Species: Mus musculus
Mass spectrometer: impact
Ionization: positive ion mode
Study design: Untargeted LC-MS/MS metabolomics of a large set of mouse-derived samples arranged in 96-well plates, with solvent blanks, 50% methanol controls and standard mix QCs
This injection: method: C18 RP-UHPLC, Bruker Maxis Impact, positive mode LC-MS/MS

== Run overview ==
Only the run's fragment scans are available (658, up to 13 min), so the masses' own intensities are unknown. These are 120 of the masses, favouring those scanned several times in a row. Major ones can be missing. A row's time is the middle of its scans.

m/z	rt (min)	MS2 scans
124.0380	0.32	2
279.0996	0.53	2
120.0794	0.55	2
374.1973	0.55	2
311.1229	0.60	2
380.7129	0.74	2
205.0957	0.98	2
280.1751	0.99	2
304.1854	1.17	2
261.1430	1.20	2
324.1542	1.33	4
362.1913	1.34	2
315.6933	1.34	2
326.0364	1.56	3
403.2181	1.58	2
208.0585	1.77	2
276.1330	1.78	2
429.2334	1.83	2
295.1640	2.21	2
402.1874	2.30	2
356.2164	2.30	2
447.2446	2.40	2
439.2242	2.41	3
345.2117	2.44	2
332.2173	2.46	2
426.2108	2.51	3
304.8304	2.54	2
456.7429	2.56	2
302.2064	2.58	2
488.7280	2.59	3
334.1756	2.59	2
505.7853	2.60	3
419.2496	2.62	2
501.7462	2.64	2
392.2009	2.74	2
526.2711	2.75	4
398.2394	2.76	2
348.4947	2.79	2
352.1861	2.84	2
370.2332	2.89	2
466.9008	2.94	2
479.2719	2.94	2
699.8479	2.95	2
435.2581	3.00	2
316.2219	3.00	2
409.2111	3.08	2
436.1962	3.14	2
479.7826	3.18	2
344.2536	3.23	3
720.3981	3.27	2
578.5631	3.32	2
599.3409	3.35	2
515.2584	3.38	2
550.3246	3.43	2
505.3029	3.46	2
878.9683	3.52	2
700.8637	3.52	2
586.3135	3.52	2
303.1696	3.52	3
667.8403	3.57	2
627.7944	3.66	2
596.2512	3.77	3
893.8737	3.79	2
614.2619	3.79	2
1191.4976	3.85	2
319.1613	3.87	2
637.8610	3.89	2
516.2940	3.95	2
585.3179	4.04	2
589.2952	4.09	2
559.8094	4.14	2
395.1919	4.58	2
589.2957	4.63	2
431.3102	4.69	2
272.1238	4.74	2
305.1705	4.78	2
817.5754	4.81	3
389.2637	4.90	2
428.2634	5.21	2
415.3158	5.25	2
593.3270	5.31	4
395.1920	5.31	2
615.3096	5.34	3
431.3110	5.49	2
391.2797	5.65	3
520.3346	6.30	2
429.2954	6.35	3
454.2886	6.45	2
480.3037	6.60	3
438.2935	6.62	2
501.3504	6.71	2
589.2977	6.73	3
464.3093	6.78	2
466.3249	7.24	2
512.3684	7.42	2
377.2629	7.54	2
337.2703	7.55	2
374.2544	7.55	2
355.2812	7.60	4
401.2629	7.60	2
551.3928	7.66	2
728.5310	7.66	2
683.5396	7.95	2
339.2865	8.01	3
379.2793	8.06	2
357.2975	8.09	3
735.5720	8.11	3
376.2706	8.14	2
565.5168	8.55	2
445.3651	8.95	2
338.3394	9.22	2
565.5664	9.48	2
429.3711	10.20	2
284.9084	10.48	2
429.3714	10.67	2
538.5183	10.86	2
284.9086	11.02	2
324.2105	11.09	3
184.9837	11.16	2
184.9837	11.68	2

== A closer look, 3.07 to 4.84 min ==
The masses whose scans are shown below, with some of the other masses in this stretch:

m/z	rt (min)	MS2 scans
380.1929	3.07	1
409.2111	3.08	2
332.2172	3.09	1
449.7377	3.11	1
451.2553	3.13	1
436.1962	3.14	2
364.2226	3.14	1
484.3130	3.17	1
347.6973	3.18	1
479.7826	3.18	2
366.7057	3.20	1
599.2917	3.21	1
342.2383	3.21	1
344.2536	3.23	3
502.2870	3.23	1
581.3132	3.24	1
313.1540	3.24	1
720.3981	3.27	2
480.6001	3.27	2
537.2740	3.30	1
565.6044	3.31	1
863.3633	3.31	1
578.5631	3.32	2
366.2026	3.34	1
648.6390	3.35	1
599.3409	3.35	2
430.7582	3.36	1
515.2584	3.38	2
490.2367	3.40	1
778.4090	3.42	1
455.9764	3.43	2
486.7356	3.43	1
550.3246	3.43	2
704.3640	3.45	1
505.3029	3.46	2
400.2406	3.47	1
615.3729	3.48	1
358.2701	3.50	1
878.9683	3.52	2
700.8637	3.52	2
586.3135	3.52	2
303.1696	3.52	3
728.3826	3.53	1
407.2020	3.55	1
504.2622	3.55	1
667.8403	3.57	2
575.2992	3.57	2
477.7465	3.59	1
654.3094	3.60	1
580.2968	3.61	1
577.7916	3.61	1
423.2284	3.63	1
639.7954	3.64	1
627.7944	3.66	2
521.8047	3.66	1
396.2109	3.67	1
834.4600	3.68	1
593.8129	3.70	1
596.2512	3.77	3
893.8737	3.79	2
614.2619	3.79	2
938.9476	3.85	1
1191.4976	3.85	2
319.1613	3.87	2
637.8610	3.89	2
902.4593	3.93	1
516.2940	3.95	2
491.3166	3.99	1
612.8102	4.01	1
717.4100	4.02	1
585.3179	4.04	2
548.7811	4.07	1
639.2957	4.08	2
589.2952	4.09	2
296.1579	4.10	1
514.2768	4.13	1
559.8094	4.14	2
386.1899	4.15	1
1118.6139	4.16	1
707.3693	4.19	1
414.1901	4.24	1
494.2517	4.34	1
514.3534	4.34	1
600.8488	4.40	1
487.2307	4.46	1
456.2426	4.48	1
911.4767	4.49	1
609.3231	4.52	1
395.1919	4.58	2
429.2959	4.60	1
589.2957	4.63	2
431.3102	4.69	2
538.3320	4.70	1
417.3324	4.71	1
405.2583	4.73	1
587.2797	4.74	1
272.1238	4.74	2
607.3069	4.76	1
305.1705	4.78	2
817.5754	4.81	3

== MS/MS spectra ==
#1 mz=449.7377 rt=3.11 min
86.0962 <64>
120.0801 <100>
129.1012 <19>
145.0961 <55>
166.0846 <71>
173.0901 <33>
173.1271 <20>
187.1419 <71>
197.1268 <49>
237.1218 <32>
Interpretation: Fragments with one fitting formula: 120.0801 C8H10N+, 86.0962 C5H12N+. Commonly read as 120.0801 (phenylalanine immonium), 86.0962 (leucine or isoleucine immonium), though other structures fit.

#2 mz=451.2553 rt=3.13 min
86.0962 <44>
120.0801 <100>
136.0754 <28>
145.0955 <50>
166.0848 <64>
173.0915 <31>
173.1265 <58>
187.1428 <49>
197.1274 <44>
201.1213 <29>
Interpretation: C22H35N4O6+; most likely C22H34N4O6 as [M+H]+. No structure assigned. Estimated probability 0.95.
Peak assignments:
  201.1213 = C9H17N2O3+
  197.1274 = C10H17N2O2+
  187.1428 = C9H19N2O2+
  173.1265 = C8H17N2O2+
  173.0915 = C7H13N2O3+
  166.0848 = C9H12NO2+
  145.0955 = C6H13N2O2+
  136.0754 = C8H10NO+
  120.0801 = C8H10N+
  86.0962 = C5H12N+
Possible structures for C22H34N4O6 [M+H]+ (probability):
  CC(C)CC(N)C(=O)NC(C(=O)NC(C)C(=O)NC(Cc1ccccc1)C(=O)O)C(C)O (in silico): 0.14
  CCC(C)C(N)C(=O)NC(C(=O)NC(C)C(=O)NC(Cc1ccccc1)C(=O)O)C(C)O (in silico): 0.07
  none of these: 0.79

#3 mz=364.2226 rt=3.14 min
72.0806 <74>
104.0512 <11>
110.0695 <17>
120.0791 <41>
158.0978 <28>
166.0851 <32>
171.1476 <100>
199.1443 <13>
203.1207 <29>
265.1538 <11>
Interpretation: C19H30N3O4+; most likely C19H29N3O4 as [M+H]+. No structure assigned. Estimated probability 0.97. Class: Polypeptides.
Peak assignments:
  265.1538 = C14H21N2O3+ (C5H9NO lost)
  199.1443 = C15H19+
  171.1476 = C9H19N2O+
  166.0851 = C9H12NO2+
  120.0791 = C8H10N+
  110.0695 = C5H8N3+
  72.0806 = C4H10N+
Possible structures for C19H29N3O4 [M+H]+ (probability):
  Val-Val-Phe, CC(C)C(N)C(=O)NC(C(=O)NC(Cc1ccccc1)C(=O)O)C(C)C: 0.29
  none of these: 0.71

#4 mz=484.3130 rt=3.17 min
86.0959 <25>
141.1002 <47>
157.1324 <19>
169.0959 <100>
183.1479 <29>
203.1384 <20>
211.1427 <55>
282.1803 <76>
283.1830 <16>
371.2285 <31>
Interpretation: C23H42N5O6+; most likely C23H41N5O6 as [M+H]+. No structure assigned. Estimated probability 0.97. Class: Polypeptides.
Peak assignments:
  282.1803 = C14H24N3O3+
  211.1427 = C11H19N2O2+
  203.1384 = C9H19N2O3+
  183.1479 = C10H19N2O+
  169.0959 = C8H13N2O2+
  157.1324 = C8H17N2O+
  141.1002 = C7H13N2O+
  86.0959 = C5H12N+

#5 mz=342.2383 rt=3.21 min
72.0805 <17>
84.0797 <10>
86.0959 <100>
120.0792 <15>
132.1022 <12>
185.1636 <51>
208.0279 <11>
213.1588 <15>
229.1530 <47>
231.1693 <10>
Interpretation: C17H32N3O4+; most likely C17H31N3O4 as [M+H]+. No structure assigned. Estimated probability 0.96. Class: Carboxylic acids and derivatives.
Peak assignments:
  231.1693 = C11H23N2O3+
  229.1530 = C11H21N2O3+
  213.1588 = C11H21N2O2+
  185.1636 = C10H21N2O+
  132.1022 = C6H14NO2+
  120.0792 = C8H10N+
  86.0959 = C5H12N+
  84.0797 = C5H10N+
  72.0805 = C4H10N+

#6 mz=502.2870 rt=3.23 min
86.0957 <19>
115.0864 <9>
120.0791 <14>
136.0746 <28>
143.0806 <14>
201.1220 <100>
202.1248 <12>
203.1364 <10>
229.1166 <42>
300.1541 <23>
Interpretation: C22H40N5O8+; most likely C22H39N5O8 as [M+H]+. No structure assigned. Estimated probability 0.94.
Peak assignments:
  300.1541 = C13H22N3O5+
  229.1166 = C10H17N2O4+
  203.1364 = C9H19N2O3+
  201.1220 = C9H17N2O3+
  143.0806 = C6H11N2O2+
  136.0746 = C8H10NO+
  120.0791 = C8H10N+
  115.0864 = C5H11N2O+
  86.0957 = C5H12N+

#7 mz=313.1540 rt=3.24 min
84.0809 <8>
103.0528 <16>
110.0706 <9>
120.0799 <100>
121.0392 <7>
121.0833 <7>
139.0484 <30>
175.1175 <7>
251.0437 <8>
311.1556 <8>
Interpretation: Phe-Phe, NC(Cc1ccccc1)C(=O)NC(Cc1ccccc1)C(=O)O or a close isomer (C18H20N2O3, [M+H]+). Estimated probability 0.92. Class: Carboxylic acids and derivatives.
Peak assignments:
  139.0484 = C6H7N2O2+
  121.0392 = C6H5N2O+
  120.0799 = C8H10N+
  103.0528 = C8H7+
  84.0809 = C5H10N+

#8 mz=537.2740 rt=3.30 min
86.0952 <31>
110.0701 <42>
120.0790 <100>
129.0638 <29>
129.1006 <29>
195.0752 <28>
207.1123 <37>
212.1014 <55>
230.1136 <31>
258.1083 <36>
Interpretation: Fragments with one fitting formula: 86.0952 C5H12N+. Commonly read as 86.0952 (leucine or isoleucine immonium), though other structures fit.

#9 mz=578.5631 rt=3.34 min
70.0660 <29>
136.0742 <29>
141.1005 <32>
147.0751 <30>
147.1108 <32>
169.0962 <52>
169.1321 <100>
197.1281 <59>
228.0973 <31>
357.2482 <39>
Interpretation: Fragments with one fitting formula: 70.0660 C4H8N+. Commonly read as 70.0660 (proline immonium), though other structures fit.

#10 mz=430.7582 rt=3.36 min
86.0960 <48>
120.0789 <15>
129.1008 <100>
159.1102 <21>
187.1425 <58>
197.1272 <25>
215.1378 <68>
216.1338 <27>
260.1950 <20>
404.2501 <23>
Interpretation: Fragments with one fitting formula: 86.0960 C5H12N+. Commonly read as 86.0960 (leucine or isoleucine immonium), though other structures fit.

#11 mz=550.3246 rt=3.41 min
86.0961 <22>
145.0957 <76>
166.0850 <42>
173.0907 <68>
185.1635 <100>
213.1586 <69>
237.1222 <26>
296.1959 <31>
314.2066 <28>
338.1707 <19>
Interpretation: C27H44N5O7+; most likely C27H43N5O7 as [M+H]+. No structure assigned. Estimated probability 0.99. Class: Carboxylic acids and derivatives.
Peak assignments:
  338.1707 = C16H24N3O5+
  237.1222 = C12H17N2O3+
  213.1586 = C11H21N2O2+
  185.1635 = C10H21N2O+
  173.0907 = C7H13N2O3+
  166.0850 = C9H12NO2+
  145.0957 = C6H13N2O2+
  86.0961 = C5H12N+
Possible structures for C27H43N5O7 [M+H]+ (probability):
  CC(C)CC(NC(=O)C(N)C(C)C)C(=O)NC(C(=O)NC(C)C(=O)NC(Cc1ccccc1)C(=O)O)C(C)O (in silico): 0.14
  none of these: 0.86

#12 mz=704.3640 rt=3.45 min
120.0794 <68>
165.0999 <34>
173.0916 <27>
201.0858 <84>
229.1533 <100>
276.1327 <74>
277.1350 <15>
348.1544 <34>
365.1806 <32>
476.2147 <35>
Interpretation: C33H50N7O10+; most likely C33H49N7O10 as [M+H]+. No structure assigned. Estimated probability 0.97. Class: Polypeptides.
Peak assignments:
  276.1327 = C14H18N3O3+
  229.1533 = C11H21N2O3+
  173.0916 = C7H13N2O3+
  165.0999 = C9H13N2O+
  120.0794 = C8H10N+

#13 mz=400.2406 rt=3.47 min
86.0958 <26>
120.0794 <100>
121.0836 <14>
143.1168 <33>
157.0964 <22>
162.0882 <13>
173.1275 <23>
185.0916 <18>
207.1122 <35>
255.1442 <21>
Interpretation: Best ion formula, uncertain: C19H34N3O6+. This spectrum alone may not be enough to confirm it. Estimated probability 0.59.
Peak assignments:
  207.1122 = C11H15N2O2+
  185.0916 = C8H13N2O3+
  173.1275 = C8H17N2O2+
  162.0882 = C10H12NO+
  157.0964 = C7H13N2O2+
  143.1168 = C7H15N2O+
  120.0794 = C8H10N+
  86.0958 = C5H12N+

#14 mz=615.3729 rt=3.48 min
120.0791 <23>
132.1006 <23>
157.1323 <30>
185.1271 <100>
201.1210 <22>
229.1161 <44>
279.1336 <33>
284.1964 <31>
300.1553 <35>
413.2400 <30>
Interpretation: No confident match or formula.

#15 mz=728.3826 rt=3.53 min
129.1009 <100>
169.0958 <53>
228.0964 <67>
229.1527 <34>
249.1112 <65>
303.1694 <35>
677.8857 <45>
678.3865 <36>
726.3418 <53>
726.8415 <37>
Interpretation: No annotation.

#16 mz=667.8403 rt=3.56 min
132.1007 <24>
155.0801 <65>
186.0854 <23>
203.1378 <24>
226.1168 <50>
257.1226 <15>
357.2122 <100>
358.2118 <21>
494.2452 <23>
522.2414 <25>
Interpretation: No annotation.

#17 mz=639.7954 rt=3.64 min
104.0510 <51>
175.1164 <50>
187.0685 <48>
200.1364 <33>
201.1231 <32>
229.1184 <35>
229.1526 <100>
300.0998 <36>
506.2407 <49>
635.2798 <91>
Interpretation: Unassigned.

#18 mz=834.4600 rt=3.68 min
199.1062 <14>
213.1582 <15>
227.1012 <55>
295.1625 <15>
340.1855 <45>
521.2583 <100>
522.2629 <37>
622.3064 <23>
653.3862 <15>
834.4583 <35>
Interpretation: Best ion formula, uncertain: C40H64N7O12+. Estimated probability 0.65.
Peak assignments:
  834.4583 = C40H64N7O12+ precursor
  622.3064 = C29H44N5O10+
  213.1582 = C11H21N2O2+
  199.1062 = C9H15N2O3+

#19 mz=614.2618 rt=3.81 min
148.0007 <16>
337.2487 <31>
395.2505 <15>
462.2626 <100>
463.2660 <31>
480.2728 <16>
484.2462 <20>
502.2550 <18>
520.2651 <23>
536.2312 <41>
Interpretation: Composition C26H48NO11S2+; not identified further. Another ion of the same compound would help confirm this. Estimated probability 0.93.
Peak assignments:
  536.2312 = C24H42NO8S2+ (C2H6O3 lost)
  337.2487 = C24H33O+

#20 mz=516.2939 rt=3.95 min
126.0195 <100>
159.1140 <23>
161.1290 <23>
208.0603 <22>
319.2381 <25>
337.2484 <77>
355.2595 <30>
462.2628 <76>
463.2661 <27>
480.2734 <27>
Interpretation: C26H46NO7S+; most likely C26H45NO7S as [M+H]+. No structure assigned. Estimated probability 0.99. Class: Steroids and steroid derivatives.
Peak assignments:
  480.2734 = C26H42NO5S+ (2 H2O lost)
  462.2628 = C26H40NO4S+ (3 H2O lost)
  337.2484 = C24H33O+
  319.2381 = C24H31+
  159.1140 = C12H15+
  126.0195 = C2H8NO3S+

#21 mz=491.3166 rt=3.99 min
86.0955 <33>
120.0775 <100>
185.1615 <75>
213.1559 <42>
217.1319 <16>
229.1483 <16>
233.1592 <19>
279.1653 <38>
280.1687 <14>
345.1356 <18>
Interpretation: C26H43N4O5+; most likely C26H42N4O5 as [M+H]+. No structure assigned. Estimated probability 0.94. Class: Polypeptides.
Peak assignments:
  233.1592 = C9H21N4O3+
  217.1319 = C13H17N2O+
  213.1559 = C11H21N2O2+
  185.1615 = C10H21N2O+
  86.0955 = C5H12N+

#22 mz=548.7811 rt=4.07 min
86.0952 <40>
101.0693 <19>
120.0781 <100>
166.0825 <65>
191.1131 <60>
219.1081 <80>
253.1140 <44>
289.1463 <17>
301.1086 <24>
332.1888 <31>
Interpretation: Fragments with one fitting formula: 101.0693 C4H9N2O+, 86.0952 C5H12N+. Commonly read as 86.0952 (leucine or isoleucine immonium), though other structures fit.

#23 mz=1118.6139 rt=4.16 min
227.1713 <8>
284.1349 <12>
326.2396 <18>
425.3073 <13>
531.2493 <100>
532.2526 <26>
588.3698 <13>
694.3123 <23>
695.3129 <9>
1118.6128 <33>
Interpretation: Best ion formula, uncertain: C56H84N11O13+. Some main peaks are unassigned, so the spectrum may be mixed.

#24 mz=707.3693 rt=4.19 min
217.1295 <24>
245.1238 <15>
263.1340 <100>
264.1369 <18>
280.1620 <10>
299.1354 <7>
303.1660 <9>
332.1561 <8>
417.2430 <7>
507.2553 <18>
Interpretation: C37H51N6O8+; most likely C37H50N6O8 as [M+H]+. No structure assigned. Estimated probability 0.97.
Peak assignments:
  299.1354 = C17H19N2O3+
  280.1620 = C14H22N3O3+
Possible structures for C37H50N6O8 [M+H]+ (probability):
  CCC(C)C(N)C(=O)NC(CO)C(=O)N1CCCC1C(=O)NC(Cc1ccccc1)C(=O)N1CCCC1C(=O)NC(Cc1ccccc1)C(=O)O (in silico): 0.17
  CC(C)CC(N)C(=O)NC(CO)C(=O)N1CCCC1C(=O)NC(Cc1ccccc1)C(=O)N1CCCC1C(=O)NC(Cc1ccccc1)C(=O)O (in silico): 0.05
  none of these: 0.78

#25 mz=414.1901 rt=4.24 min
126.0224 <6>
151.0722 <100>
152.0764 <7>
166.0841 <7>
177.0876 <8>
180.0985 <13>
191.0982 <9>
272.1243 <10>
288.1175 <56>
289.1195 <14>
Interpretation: Best ion formula, uncertain: C20H32NO6S+. A better scan would help confirm this. Some main peaks are unassigned, so the spectrum may be mixed.

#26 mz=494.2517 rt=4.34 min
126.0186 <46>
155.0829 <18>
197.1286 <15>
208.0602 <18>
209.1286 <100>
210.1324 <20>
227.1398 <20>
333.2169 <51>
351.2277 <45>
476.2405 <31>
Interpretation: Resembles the [M+H-H2O]+ spectrum of taurohyocholic acid (CC(CCC(=O)NCCS(=O)(=O)O)C1CCC2C3C(O)C(O)C4CC(O)CCC4(C)C3CCC12C, m/z 498.2884); the precursor differs by -H4. Ion formula C26H40NO6S+. The formula is firmer than the structure.
Peak assignments:
  476.2405 = C26H38NO5S+ (H2O lost)
  351.2277 = C24H31O2+
  333.2169 = C24H29O+
  227.1398 = C16H19O+
  209.1286 = C16H17+
  197.1286 = C15H17+
  155.0829 = C12H11+
  126.0186 = C5H4NO3+

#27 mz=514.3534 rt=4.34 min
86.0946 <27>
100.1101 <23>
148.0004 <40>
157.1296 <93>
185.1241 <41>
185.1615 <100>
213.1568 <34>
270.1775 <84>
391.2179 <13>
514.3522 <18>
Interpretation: Fragments with one fitting formula: 100.1101 C6H14N+, 86.0946 C5H12N+. Commonly read as 86.0946 (leucine or isoleucine immonium), though other structures fit.

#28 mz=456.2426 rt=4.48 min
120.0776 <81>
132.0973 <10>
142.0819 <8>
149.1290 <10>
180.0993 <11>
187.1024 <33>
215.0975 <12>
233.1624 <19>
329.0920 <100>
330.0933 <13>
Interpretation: No annotation.

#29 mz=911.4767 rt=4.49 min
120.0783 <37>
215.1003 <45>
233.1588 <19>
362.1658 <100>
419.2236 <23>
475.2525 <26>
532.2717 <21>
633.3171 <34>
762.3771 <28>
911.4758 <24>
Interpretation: C45H67N8O12+; most likely C45H66N8O12 as [M+H]+. No structure assigned. Estimated probability 0.73.
Peak assignments:
  911.4758 = C45H67N8O12+ precursor
  233.1588 = C9H21N4O3+
  120.0783 = C8H10N+

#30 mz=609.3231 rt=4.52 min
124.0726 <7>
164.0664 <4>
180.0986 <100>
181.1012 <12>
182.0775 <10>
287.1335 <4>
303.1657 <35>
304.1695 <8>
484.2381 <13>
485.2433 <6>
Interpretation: C33H45N4O7+; most likely C33H44N4O7 as [M+H]+. No structure assigned. Estimated probability 0.86. Class: Tetrapyrroles and derivatives.
Peak assignments:
  484.2381 = C26H34N3O6+

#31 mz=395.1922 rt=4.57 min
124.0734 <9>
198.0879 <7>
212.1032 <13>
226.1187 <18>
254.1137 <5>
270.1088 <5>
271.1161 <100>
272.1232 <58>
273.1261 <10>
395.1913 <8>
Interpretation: Best ion formula, uncertain: C23H27N2O4+. Estimated probability 0.81.
Peak assignments:
  395.1913 = C23H27N2O4+ precursor
  272.1232 = C16H18NO3+
  270.1088 = C16H16NO3+
  254.1137 = C16H16NO2+
  226.1187 = C15H16NO+
  212.1032 = C14H14NO+
  198.0879 = C13H12NO+
  124.0734 = C7H10NO+

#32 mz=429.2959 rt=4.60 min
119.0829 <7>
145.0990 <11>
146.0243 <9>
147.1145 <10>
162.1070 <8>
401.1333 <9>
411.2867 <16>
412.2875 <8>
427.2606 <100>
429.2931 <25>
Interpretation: Best ion formula, uncertain: C27H41O4+.

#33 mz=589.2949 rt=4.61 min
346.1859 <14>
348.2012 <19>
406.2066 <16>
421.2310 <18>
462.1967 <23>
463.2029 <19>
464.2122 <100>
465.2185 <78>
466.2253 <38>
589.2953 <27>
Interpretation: C33H41N4O6+; most likely C33H40N4O6 as [M+H]+. No structure assigned. Estimated probability 0.86. Class: Tetrapyrroles and derivatives.
Peak assignments:
  589.2953 = C33H41N4O6+ precursor
  466.2253 = C26H32N3O5+
  465.2185 = C28H33O6+
  464.2122 = C26H30N3O5+
  463.2029 = C28H31O6+
  462.1967 = C26H28N3O5+
  406.2066 = C24H28N3O3+
  346.1859 = C22H24N3O+
Possible structures for C33H40N4O6 [M+H]+ (probability):
  CC=C1C(=CC2=NC(=Cc3[nH]c(CC4NC(=O)C(CC)=C4C)c(C)c3CCC(=O)O)C(CCC(=O)O)=C2C)NC(=O)C1C (in silico): 0.13
  none of these: 0.87

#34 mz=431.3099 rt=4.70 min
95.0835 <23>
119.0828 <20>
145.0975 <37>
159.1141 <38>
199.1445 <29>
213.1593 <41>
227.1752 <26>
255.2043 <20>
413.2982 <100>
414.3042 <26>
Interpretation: Likely CC(CCCC(CO)C(=O)O)C1CCC2C3C(O)CC4CC(O)CCC4(C)C3CC(O)C12C or a close isomer (C27H46O6, [M+H-2H2O]+). Estimated probability 0.89. Class: Steroids and steroid derivatives.
Peak assignments:
  413.2982 = C27H41O3+ (H2O lost)
  227.1752 = C17H23+
  199.1445 = C15H19+
  159.1141 = C12H15+
  119.0828 = C9H11+
  95.0835 = C7H11+
Possible structures for C27H46O6 [M+H-2H2O]+ (probability):
  CC(CCCC(CO)C(=O)O)C1CCC2C3C(O)CC4CC(O)CCC4(C)C3CC(O)C12C: 0.31
  CC(CCC(O)C(C)C(=O)O)C1CCC2C3C(O)CC4CC(O)CCC4(C)C3CC(O)C12C: 0.07
  CC(CC(O)CC(C)C1CCC2C3C(O)CC4CC(O)CCC4(C)C3CC(O)C12C)C(=O)O: 0.04
  none of these: 0.58

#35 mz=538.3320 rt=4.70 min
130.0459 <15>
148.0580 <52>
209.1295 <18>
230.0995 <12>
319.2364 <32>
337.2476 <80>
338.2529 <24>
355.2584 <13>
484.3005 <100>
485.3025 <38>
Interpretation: Glu-CA, CC(CCC(=O)NC(CCC(=O)O)C(=O)O)C1CCC2C3C(O)CC4CC(O)CCC4(C)C3CC(O)C12C or a close isomer (C29H47NO8, [M+H]+). Estimated probability 0.93. Class: Steroids and steroid derivatives.
Peak assignments:
  484.3005 = C29H42NO5+ (3 H2O lost)
  355.2584 = C24H35O2+
  230.0995 = C10H16NO5+
  209.1295 = C16H17+
  148.0580 = C5H10NO4+
Possible structures for C29H47NO8 [M+H]+ (probability):
  Glu-CA, CC(CCC(=O)NC(CCC(=O)O)C(=O)O)C1CCC2C3C(O)CC4CC(O)CCC4(C)C3CC(O)C12C: 0.36
  none of these: 0.64

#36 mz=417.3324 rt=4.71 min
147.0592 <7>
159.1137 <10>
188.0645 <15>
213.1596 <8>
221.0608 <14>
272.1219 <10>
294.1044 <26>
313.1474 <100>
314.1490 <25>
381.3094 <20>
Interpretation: Composition C27H45O3+; not identified further. A better scan would help confirm this. Some main peaks are unassigned, so the spectrum may be mixed.

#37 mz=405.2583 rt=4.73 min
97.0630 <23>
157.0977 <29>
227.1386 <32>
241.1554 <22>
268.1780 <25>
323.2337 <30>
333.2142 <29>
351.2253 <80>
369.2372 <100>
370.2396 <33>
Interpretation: C24H37O5+; most likely C24H36O5 as [M+H]+. No structure assigned. Estimated probability 0.83. Class: Steroids and steroid derivatives.
Peak assignments:
  369.2372 = C24H33O3+ (2 H2O lost)
  351.2253 = C24H31O2+ (3 H2O lost)
  323.2337 = C23H31O+
  241.1554 = C17H21O+
  227.1386 = C16H19O+
  97.0630 = C6H9O+
Possible structures for C24H36O5 [M+H]+ (probability):
  7alpha,12alpha-dihydroxy-3-oxochol-4-en-24-oate, CC(CCC(=O)O)C1CCC2C3C(O)CC4=CC(=O)CCC4(C)C3CC(O)C12C: 0.33
  6beta,12alpha-Dihydroxy-3-oxochol-4-en-24-oic Acid, CC(CCC(=O)O)C1CCC2C3CC(O)C4=CC(=O)CCC4(C)C3CC(O)C12C: 0.20
  none of these: 0.47

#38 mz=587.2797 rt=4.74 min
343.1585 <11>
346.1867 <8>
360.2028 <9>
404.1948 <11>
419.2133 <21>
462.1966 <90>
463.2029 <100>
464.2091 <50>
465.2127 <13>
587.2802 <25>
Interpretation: C33H39N4O6+; most likely C33H38N4O6 as [M+H]+. No structure assigned. Estimated probability 0.95. Class: Tetrapyrroles and derivatives.
Peak assignments:
  587.2802 = C33H39N4O6+ precursor
  463.2029 = C28H31O6+
  462.1966 = C26H28N3O5+
  360.2028 = C23H26N3O+
  346.1867 = C22H24N3O+

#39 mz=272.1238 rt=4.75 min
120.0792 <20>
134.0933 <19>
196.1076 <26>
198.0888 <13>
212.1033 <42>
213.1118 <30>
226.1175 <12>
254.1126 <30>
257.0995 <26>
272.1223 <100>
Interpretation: Candidate ion formulas, none certain: C16H18NO3+, score 0.62; C14H19NNaO3+, score 0.15; C11H18N3O5+, score 0.11. Top candidate: [M+H]+ of C16H17NO3. If C16H18NO3+: assigned product ions: 254.1126 C16H16NO2+, 212.1033 C14H14NO+, 198.0888 C13H12NO+, 120.0792 C8H10N+. Precursor loses H2O to 254.1126, CH2O2 to 226.1175, C2H4O2 to 212.1033.

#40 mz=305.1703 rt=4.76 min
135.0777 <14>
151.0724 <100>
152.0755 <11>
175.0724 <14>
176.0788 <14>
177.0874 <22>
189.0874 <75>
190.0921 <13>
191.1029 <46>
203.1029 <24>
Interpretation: C18H25O4+; most likely C18H24O4 as [M+H]+. No structure assigned. Estimated probability 0.88.
Peak assignments:
  203.1029 = C13H15O2+
  191.1029 = C12H15O2+
  189.0874 = C12H13O2+
  175.0724 = C11H11O2+
  151.0724 = C9H11O2+
  135.0777 = C9H11O+
Possible structures for C18H24O4 [M+H]+ (probability):
  CC(=CCCC1(C)CCc2cc(O)c(C)c(C)c2O1)C(=O)O (in silico): 0.17
  none of these: 0.83

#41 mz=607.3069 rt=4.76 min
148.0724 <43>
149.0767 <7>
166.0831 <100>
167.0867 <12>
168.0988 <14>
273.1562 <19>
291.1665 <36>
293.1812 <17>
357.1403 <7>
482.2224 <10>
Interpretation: C33H43N4O7+; most likely C33H42N4O7 as [M+H]+. No structure assigned. Estimated probability 0.71. Class: Tetrapyrroles and derivatives.
Peak assignments:
  482.2224 = C26H32N3O6+
  291.1665 = C16H23N2O3+
  273.1562 = C16H21N2O2+

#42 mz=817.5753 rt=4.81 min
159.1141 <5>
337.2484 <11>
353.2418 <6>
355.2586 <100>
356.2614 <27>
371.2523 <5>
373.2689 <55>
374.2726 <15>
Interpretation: Composition C48H81O10+; not identified further. Estimated probability 1.00. Class: Steroids and steroid derivatives.
Peak assignments:
  373.2689 = C24H37O3+
  371.2523 = C24H35O3+
  355.2586 = C24H35O2+
  353.2418 = C24H33O2+
  337.2484 = C24H33O+
  159.1141 = C12H15+

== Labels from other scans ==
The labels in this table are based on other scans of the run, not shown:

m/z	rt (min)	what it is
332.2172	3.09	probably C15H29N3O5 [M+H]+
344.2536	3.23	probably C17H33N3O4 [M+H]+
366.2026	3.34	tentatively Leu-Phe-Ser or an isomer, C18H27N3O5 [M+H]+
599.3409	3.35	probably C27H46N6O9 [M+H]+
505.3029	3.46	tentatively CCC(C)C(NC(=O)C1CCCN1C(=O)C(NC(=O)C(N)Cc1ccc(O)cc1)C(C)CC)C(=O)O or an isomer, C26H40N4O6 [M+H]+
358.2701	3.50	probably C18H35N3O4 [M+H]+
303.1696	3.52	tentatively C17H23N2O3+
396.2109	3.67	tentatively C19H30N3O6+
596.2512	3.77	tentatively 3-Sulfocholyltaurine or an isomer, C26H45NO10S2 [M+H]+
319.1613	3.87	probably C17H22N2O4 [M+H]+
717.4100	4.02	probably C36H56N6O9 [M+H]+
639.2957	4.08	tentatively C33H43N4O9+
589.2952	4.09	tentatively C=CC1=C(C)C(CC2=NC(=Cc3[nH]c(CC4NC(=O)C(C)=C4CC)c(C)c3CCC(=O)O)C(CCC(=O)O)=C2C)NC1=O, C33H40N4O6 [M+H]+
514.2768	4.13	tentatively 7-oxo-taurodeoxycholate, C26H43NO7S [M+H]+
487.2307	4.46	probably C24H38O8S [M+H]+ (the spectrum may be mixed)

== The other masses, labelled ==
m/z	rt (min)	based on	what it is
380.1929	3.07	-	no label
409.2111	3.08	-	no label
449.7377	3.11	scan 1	no label
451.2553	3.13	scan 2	probably C22H34N4O6 [M+H]+
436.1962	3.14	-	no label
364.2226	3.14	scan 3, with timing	probably C19H29N3O4 [M+H]+, though it may just be [M+Na]+ of the molecule that gives 342.2383 (C17H31N3O4)
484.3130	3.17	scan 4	probably C23H41N5O6 [M+H]+
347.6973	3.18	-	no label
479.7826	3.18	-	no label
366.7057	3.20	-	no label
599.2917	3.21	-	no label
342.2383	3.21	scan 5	probably C17H31N3O4 [M+H]+
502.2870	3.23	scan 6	probably C22H39N5O8 [M+H]+
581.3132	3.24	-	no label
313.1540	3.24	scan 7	Phe-Phe or an isomer, C18H20N2O3 [M+H]+
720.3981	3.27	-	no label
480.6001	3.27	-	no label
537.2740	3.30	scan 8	no label
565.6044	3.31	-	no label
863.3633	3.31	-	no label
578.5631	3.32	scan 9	no label
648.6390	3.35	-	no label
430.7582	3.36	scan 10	no label
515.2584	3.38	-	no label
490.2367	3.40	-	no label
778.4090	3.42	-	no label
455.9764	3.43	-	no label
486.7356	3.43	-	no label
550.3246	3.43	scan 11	probably C27H43N5O7 [M+H]+
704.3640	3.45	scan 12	probably C33H49N7O10 [M+H]+
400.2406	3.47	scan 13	tentatively C19H34N3O6+
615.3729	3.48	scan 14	no label
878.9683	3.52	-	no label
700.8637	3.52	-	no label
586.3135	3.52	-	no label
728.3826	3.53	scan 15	no label
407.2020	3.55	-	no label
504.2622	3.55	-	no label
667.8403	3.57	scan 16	no label
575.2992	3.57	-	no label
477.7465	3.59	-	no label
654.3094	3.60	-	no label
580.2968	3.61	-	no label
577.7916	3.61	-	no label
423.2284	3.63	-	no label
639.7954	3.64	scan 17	no label
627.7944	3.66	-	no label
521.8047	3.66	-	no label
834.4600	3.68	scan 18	tentatively C40H64N7O12+
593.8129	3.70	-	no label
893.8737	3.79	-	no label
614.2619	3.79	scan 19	probably C26H48NO11S2+
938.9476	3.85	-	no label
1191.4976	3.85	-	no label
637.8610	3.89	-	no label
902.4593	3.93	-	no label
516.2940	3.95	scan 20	probably C26H45NO7S [M+H]+
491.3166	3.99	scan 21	probably C26H42N4O5 [M+H]+
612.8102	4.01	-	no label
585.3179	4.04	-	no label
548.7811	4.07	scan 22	no label
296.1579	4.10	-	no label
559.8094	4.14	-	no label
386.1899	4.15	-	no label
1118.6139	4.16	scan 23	tentatively C56H84N11O13+ (the spectrum may be mixed)
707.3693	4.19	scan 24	probably C37H50N6O8 [M+H]+
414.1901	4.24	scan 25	tentatively C20H32NO6S+ (the spectrum may be mixed)
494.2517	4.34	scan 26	C26H40NO6S+
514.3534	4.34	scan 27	no label
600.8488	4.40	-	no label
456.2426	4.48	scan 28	no label
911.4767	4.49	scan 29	probably C45H66N8O12 [M+H]+
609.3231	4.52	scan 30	probably C33H44N4O7 [M+H]+
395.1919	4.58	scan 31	tentatively C23H27N2O4+
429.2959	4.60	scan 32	tentatively C27H41O4+
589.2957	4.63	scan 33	probably C33H40N4O6 [M+H]+
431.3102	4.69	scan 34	likely CC(CCCC(CO)C(=O)O)C1CCC2C3C(O)CC4CC(O)CCC4(C)C3CC(O)C12C or an isomer, C27H46O6 [M+H-2H2O]+
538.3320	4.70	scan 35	Glu-CA or an isomer, C29H47NO8 [M+H]+
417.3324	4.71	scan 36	probably C27H45O3+ (the spectrum may be mixed)
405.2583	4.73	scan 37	probably C24H36O5 [M+H]+
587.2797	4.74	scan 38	probably C33H38N4O6 [M+H]+
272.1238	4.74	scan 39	no label
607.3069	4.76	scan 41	probably C33H42N4O7 [M+H]+
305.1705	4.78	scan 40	probably C18H24O4 [M+H]+
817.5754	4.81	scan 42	C48H81O10+